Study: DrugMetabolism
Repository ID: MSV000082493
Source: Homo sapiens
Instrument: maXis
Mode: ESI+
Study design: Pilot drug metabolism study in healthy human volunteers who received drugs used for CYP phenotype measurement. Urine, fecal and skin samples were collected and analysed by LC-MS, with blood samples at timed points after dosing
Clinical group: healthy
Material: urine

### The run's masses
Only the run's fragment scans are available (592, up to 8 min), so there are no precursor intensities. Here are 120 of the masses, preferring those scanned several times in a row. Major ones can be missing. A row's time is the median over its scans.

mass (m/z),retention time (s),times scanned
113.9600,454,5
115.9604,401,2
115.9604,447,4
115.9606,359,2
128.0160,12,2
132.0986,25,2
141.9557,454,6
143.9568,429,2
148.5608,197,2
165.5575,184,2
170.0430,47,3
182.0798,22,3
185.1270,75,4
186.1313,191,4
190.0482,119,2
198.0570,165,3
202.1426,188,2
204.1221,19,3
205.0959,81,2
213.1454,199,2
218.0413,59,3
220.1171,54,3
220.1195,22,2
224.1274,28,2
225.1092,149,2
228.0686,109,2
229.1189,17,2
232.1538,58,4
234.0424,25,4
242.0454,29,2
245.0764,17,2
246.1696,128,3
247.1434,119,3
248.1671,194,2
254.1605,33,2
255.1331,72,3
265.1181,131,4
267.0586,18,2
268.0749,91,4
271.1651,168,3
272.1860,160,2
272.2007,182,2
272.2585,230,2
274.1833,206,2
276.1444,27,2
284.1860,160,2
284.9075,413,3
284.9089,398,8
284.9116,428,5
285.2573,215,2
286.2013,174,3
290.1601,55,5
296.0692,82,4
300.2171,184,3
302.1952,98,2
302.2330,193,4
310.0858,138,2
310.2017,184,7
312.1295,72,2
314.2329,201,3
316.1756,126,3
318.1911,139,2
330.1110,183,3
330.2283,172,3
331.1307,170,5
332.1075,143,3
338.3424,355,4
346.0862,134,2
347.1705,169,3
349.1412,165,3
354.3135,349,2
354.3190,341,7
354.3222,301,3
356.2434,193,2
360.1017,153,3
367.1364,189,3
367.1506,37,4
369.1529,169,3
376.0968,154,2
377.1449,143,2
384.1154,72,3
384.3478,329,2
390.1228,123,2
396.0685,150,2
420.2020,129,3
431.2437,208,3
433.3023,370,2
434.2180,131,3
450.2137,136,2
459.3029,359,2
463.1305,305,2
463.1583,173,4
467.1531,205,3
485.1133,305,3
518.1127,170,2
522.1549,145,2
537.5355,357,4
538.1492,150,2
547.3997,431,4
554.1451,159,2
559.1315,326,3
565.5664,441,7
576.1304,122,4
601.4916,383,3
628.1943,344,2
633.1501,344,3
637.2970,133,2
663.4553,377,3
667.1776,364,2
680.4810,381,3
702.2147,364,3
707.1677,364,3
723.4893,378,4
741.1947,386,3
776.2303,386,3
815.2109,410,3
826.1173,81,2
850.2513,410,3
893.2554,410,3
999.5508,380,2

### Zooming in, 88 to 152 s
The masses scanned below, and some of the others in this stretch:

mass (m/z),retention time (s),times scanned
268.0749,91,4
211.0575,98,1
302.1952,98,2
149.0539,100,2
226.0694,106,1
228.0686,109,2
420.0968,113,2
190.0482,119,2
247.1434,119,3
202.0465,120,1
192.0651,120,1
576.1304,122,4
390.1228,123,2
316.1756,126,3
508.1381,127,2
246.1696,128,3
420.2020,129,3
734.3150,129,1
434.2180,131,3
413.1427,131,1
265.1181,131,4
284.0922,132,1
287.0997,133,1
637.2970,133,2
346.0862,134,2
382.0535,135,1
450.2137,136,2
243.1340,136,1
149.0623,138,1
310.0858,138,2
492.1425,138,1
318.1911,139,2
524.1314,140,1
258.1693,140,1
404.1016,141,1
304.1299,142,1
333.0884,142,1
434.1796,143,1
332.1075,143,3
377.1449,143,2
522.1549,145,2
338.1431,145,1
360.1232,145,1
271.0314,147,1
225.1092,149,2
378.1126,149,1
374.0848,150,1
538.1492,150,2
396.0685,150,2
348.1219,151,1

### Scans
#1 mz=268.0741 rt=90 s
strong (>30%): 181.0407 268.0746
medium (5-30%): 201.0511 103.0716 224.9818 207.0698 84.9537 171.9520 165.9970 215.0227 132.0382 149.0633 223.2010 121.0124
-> Best ion formula, uncertain: C11H14N3O3S+. A better scan would help confirm this. Estimated probability 0.73.
Assigned peaks:
132.0382 C3H6N3O3+ loss of C8H8S
268.0746 C11H14N3O3S+ (precursor)
Ranked candidates for C11H13N3O3S [M+H]+:
COc1ccc2nc(SCC(N)C(=O)O)[nH]c2c1 (0.29)
none of these (0.71)

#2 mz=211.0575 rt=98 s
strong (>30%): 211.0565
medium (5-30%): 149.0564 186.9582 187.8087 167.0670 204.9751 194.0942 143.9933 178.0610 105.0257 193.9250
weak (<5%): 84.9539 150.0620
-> The ion is C8H12NaO5+. Another ion of the same compound would help confirm this.

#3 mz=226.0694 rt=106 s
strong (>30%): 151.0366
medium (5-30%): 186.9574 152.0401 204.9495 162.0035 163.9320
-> The ion is C10H12NO5+. A better scan would help confirm this. Some main peaks are unassigned, so the spectrum may be mixed.

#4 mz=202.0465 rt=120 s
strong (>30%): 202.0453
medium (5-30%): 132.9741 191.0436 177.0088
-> The ion is C9H9NNaO3+. Another ion of the same compound would help confirm this.

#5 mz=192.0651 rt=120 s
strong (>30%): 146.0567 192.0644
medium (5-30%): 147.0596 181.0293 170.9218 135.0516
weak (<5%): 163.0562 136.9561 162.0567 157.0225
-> The ion is C10H10NO3+. A better scan would help confirm this.

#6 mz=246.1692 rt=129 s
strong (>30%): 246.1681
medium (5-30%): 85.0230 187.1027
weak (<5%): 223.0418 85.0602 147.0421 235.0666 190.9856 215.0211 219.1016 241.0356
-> The ion is C12H24NO4+. A better scan would help confirm this.

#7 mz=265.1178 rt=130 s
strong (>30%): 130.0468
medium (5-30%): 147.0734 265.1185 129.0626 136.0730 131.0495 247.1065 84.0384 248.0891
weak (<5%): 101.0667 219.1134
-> [M+H]+ of C13H16N2O4: Phenylacetylglutamine, NC(=O)CCC(NC(=O)Cc1ccccc1)C(=O)O. Some main peaks are unassigned, so the spectrum may be mixed.

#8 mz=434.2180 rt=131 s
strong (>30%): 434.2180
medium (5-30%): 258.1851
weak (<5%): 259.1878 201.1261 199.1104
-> [M+H]+ of C23H31NO7; a weak lead is dextrorphan O-glucuronide, CN1CCC23CCCCC2C1Cc1ccc(OC2OC(C(=O)O)C(O)C(O)C2O)cc13 or something close to it. Estimated probability 0.68. Likely class: Morphinans.
Assigned peaks:
199.1104 C14H15O+
201.1261 C14H17O+
258.1851 C17H24NO+ loss of C6H8O6
434.2180 C23H32NO7+ (precursor)

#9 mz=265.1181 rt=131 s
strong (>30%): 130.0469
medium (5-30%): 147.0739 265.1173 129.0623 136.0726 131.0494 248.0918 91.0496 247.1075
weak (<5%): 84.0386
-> [M+H]+ of C13H16N2O4: Phenylacetylglutamine, NC(=O)CCC(NC(=O)Cc1ccccc1)C(=O)O. Some main peaks are unassigned, so the spectrum may be mixed.

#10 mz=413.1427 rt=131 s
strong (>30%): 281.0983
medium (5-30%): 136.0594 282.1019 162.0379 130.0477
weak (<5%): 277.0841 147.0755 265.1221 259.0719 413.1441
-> [M+H]+ of C15H20N6O8; a weak lead is N6-Threonylcarbamoyladenosine, CC(O)C(NC(=O)Nc1ncnc2c1ncn2C1OC(CO)C(O)C1O)C(=O)O or something close to it. Estimated probability 0.66.
Assigned peaks:
136.0594 C4H10NO4+
147.0755 C5H11N2O3+
162.0379 C5H8NO5+
265.1221 C7H17N6O5+ loss of C8H4O3
277.0841 C14H9N6O+
281.0983 C10H13N6O4+ loss of C5H8O4
413.1441 C15H21N6O8+ (precursor)
Ranked candidates for C15H20N6O8 [M+H]+:
N6-Threonylcarbamoyladenosine, CC(O)C(NC(=O)Nc1ncnc2c1ncn2C1OC(CO)C(O)C1O)C(=O)O (0.34)
none of these (0.66)

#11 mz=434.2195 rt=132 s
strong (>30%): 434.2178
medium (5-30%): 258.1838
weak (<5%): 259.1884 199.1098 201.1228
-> [M+H]+ of C23H31NO7; a weak lead is dextrorphan O-glucuronide, CN1CCC23CCCCC2C1Cc1ccc(OC2OC(C(=O)O)C(O)C(O)C2O)cc13 or something close to it. Estimated probability 0.68. Likely class: Morphinans.
Assigned peaks:
199.1098 C14H15O+
258.1838 C17H24NO+ loss of C6H8O6
434.2178 C23H32NO7+ (precursor)

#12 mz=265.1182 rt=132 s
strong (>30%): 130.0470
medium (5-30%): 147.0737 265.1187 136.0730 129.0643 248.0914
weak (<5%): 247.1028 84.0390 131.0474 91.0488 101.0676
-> [M+H]+ of C13H16N2O4: Phenylacetylglutamine, NC(=O)CCC(NC(=O)Cc1ccccc1)C(=O)O. Some main peaks are unassigned, so the spectrum may be mixed.

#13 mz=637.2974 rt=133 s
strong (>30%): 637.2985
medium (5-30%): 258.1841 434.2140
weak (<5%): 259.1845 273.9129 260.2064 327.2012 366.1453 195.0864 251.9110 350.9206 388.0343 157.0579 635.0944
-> Likely formula C31H44N2O12 ([M+H]+, ion C31H45N2O12+). A better scan would help confirm this. Estimated probability 0.92.
Assigned peaks:
195.0864 C7H15O6+
258.1841 C17H24NO+
327.2012 C14H31O8+
434.2140 C23H32NO7+
637.2985 C31H45N2O12+ (precursor)

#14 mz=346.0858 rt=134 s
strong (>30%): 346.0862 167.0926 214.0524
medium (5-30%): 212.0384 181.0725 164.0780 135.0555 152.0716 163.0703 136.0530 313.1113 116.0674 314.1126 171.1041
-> The ion is C16H16N3O4S+. A better scan would help confirm this.

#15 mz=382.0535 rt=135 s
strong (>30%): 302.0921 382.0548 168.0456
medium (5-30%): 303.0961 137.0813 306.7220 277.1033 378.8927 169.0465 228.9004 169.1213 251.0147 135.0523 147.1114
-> Best ion formula, uncertain: C15H16N3O5S2+. Estimated probability 0.59.
Assigned peaks:
168.0456 C8H10NOS+
251.0147 C7H11N2O4S2+ loss of C8H5NO
302.0921 C15H16N3O2S+ loss of SO3
382.0548 C15H16N3O5S2+ (precursor)
Ranked candidates for C15H15N3O5S2 [M+H]+:
COc1ccnc(CSc2nc3c(OS(=O)(=O)O)cccc3[nH]2)c1C (in silico) (0.20)
none of these (0.80)

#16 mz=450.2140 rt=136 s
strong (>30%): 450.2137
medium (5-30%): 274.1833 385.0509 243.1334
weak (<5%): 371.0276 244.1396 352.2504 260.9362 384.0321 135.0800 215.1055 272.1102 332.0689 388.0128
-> Best ion formula, uncertain: C23H32NO8+. A better scan would help confirm this.

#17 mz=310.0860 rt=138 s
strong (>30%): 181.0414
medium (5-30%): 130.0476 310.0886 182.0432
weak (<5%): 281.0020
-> Neutral losses: C5H7NO3 to 181.0414. Formula candidates: C13H16N3O4S+, score 0.58. If right, neutral C13H15N3O4S, [M+H]+. Under C13H16N3O4S+: fragment formulas: 181.0414 C8H9N2OS+, 130.0476 C5H8NO3+.

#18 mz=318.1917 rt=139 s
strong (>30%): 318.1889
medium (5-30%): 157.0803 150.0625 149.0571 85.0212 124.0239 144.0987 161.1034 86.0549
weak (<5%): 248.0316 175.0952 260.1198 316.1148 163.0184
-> Best ion formula, uncertain: C15H28NO6+. A better scan would help confirm this.

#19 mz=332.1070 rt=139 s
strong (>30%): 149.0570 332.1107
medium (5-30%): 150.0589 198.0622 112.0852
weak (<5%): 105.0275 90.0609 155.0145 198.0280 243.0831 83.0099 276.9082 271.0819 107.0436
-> [M+H]+ of C16H17N3O3S; best candidate, uncertain: COc1c(C)cnc(CS(=O)c2nc3ccc(O)cc3[nH]2)c1C. A better scan would help confirm this. Estimated probability 0.67.
Assigned peaks:
105.0275 C2H5N2O3+
112.0852 C5H10N3+
155.0145 C7H7O2S+ loss of C9H11N3O
Ranked candidates for C16H17N3O3S [M+H]+:
COc1c(C)cnc(CS(=O)c2nc3ccc(O)cc3[nH]2)c1C (0.67)
none of these (0.33)

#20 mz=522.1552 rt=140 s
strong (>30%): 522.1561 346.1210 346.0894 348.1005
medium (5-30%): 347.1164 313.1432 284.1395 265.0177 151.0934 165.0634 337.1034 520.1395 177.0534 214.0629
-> Likely formula C23H27N3O9S ([M+H]+, ion C23H28N3O9S+). A better scan would help confirm this. Estimated probability 0.72.
Assigned peaks:
165.0634 C8H9N2O2+
177.0534 C10H9O3+
346.1210 C17H20N3O3S+ loss of C6H8O6
522.1561 C23H28N3O9S+ (precursor)

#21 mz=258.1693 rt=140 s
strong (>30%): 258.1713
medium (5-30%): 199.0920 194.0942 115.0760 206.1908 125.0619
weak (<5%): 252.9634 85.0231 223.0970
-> Best ion formula, uncertain: C13H24NO4+. A better scan would help confirm this.

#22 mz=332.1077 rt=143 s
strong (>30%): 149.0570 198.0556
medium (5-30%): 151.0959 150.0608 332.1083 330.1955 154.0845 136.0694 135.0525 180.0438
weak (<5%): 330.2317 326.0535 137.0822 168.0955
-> Best ion formula, uncertain: C16H18N3O3S+. Estimated probability 0.59.
Assigned peaks:
136.0694 C3H10N3O3+ loss of C13H8S
154.0845 C8H12NO2+ loss of C8H6N2OS
332.1083 C16H18N3O3S+ (precursor)
Ranked candidates for C16H17N3O3S [M+H]+:
COc1c(C)cnc(CS(=O)c2nc3ccc(O)cc3[nH]2)c1C (0.46)
none of these (0.54)

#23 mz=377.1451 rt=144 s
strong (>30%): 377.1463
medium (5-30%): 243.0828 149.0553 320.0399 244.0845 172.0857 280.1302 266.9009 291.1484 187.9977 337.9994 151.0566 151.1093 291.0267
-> [M+H]+ of C17H20N4O6; best candidate, uncertain: Riboflavin, Cc1cc2nc3c(=O)[nH]c(=O)nc-3n(CC(O)C(O)C(O)CO)c2cc1C. Estimated probability 0.58.
Assigned peaks:
149.0553 C4H9N2O4+
172.0857 C10H10N3+
244.0845 C16H10N3+
377.1463 C17H21N4O6+ (precursor)
Ranked candidates for C17H20N4O6 [M+H]+:
Riboflavin, Cc1cc2nc3c(=O)[nH]c(=O)nc-3n(CC(O)C(O)C(O)CO)c2cc1C (0.58)
Cc1ccc2c(nc3c(=O)[nH]c(=O)nc-3n2CC(O)C(O)C(O)CO)c1C (0.12)
Cc1ccc2nc3c(=O)[nH]c(=O)nc-3n(CC(O)C(O)C(O)CO)c2c1C (0.03)
none of these (0.27)

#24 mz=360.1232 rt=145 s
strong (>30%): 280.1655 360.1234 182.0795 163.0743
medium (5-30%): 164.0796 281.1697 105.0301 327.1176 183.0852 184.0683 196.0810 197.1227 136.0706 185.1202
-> Neutral losses: SO3 to 280.1655.

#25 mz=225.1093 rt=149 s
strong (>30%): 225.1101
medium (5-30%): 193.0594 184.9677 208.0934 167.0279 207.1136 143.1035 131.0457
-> Best ion formula, uncertain: C12H17O4+. A better scan would help confirm this.

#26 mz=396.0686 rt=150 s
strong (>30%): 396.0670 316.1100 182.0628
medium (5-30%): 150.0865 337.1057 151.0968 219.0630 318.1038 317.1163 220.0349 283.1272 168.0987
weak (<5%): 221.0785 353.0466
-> Likely formula C16H17N3O5S2 ([M+H]+, ion C16H18N3O5S2+). A better scan would help confirm this. Estimated probability 0.77.
Assigned peaks:
150.0865 C4H12N3O3+
182.0628 C9H12NOS+
220.0349 C9H6N3O4+ loss of C7H12OS2
316.1100 C16H18N3O2S+ loss of SO3
318.1038 C15H16N3O5+ loss of CH2S2
396.0670 C16H18N3O5S2+ (precursor)
Ranked candidates for C16H17N3O5S2 [M+H]+:
COc1c(C)cnc(CSc2nc3ccc(OS(=O)(=O)O)cc3[nH]2)c1C (in silico) (0.13)
none of these (0.87)

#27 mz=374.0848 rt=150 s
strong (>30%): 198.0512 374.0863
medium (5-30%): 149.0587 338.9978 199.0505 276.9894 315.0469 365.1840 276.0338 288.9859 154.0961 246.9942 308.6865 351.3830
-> Neutral losses: C6H8O6 to 198.0512. Formula candidates: C16H16ClF3N3O2+, score 0.09.

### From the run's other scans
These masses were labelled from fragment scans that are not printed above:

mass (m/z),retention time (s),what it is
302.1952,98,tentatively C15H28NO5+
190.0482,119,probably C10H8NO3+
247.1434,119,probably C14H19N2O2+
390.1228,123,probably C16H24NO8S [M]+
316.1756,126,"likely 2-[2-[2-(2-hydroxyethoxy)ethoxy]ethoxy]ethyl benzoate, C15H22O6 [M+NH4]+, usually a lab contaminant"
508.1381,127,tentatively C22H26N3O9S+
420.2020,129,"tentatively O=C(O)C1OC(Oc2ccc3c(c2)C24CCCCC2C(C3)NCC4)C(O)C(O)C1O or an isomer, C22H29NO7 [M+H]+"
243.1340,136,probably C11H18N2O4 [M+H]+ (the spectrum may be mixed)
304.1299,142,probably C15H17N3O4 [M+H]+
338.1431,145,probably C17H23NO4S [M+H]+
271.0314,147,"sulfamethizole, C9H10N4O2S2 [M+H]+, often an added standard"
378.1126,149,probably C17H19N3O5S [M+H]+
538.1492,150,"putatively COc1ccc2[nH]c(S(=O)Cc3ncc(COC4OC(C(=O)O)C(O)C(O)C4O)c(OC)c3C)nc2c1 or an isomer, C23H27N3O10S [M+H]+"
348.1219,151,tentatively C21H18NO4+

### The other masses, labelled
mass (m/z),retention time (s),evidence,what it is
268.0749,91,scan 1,tentatively C11H14N3O3S+
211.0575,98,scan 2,probably C8H12NaO5+
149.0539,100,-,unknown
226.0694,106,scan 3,probably C10H12NO5+ (the spectrum may be mixed)
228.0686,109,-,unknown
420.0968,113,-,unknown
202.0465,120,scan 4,probably C9H9NNaO3+
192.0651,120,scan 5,probably C10H10NO3+
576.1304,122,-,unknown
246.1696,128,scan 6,probably C12H24NO4+
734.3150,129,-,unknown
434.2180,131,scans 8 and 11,"tentatively dextrorphan O-glucuronide or an isomer, C23H31NO7 [M+H]+"
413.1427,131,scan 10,"tentatively N6-Threonylcarbamoyladenosine or an isomer, C15H20N6O8 [M+H]+"
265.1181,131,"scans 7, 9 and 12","likely Phenylacetylglutamine, C13H16N2O4 [M+H]+ (the spectrum may be mixed)"
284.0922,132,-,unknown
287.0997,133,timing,probably [M+Na]+ of the molecule that gives 265.1181 (likely Phenylacetylglutamine)
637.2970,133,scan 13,probably C31H44N2O12 [M+H]+
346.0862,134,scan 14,probably C16H16N3O4S+
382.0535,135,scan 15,tentatively C15H16N3O5S2+
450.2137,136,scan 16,tentatively C23H32NO8+
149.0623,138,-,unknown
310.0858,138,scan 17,unknown
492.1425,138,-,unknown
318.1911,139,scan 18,tentatively C15H28NO6+
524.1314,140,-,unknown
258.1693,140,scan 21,tentatively C13H24NO4+
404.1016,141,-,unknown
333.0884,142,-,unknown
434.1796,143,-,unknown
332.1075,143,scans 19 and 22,"tentatively COc1c(C)cnc(CS(=O)c2nc3ccc(O)cc3[nH]2)c1C, C16H17N3O3S [M+H]+"
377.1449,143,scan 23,"tentatively Riboflavin, C17H20N4O6 [M+H]+"
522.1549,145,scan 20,probably C23H27N3O9S [M+H]+
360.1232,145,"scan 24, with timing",probably [M+Na]+ of the molecule that gives 338.1431 (C17H23NO4S)
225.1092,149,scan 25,tentatively C12H17O4+
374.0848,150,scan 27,unknown
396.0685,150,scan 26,probably C16H17N3O5S2 [M+H]+

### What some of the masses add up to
- At 131 s, 2 masses probably come from one molecule, likely Phenylacetylglutamine (C13H16N2O4): 265.1181 [M+H]+ and 287.0997 [M+Na]+.
- At 145 s, 2 masses probably come from one molecule, C17H23NO4S: 338.1431 [M+H]+ and 360.1232 [M+Na]+.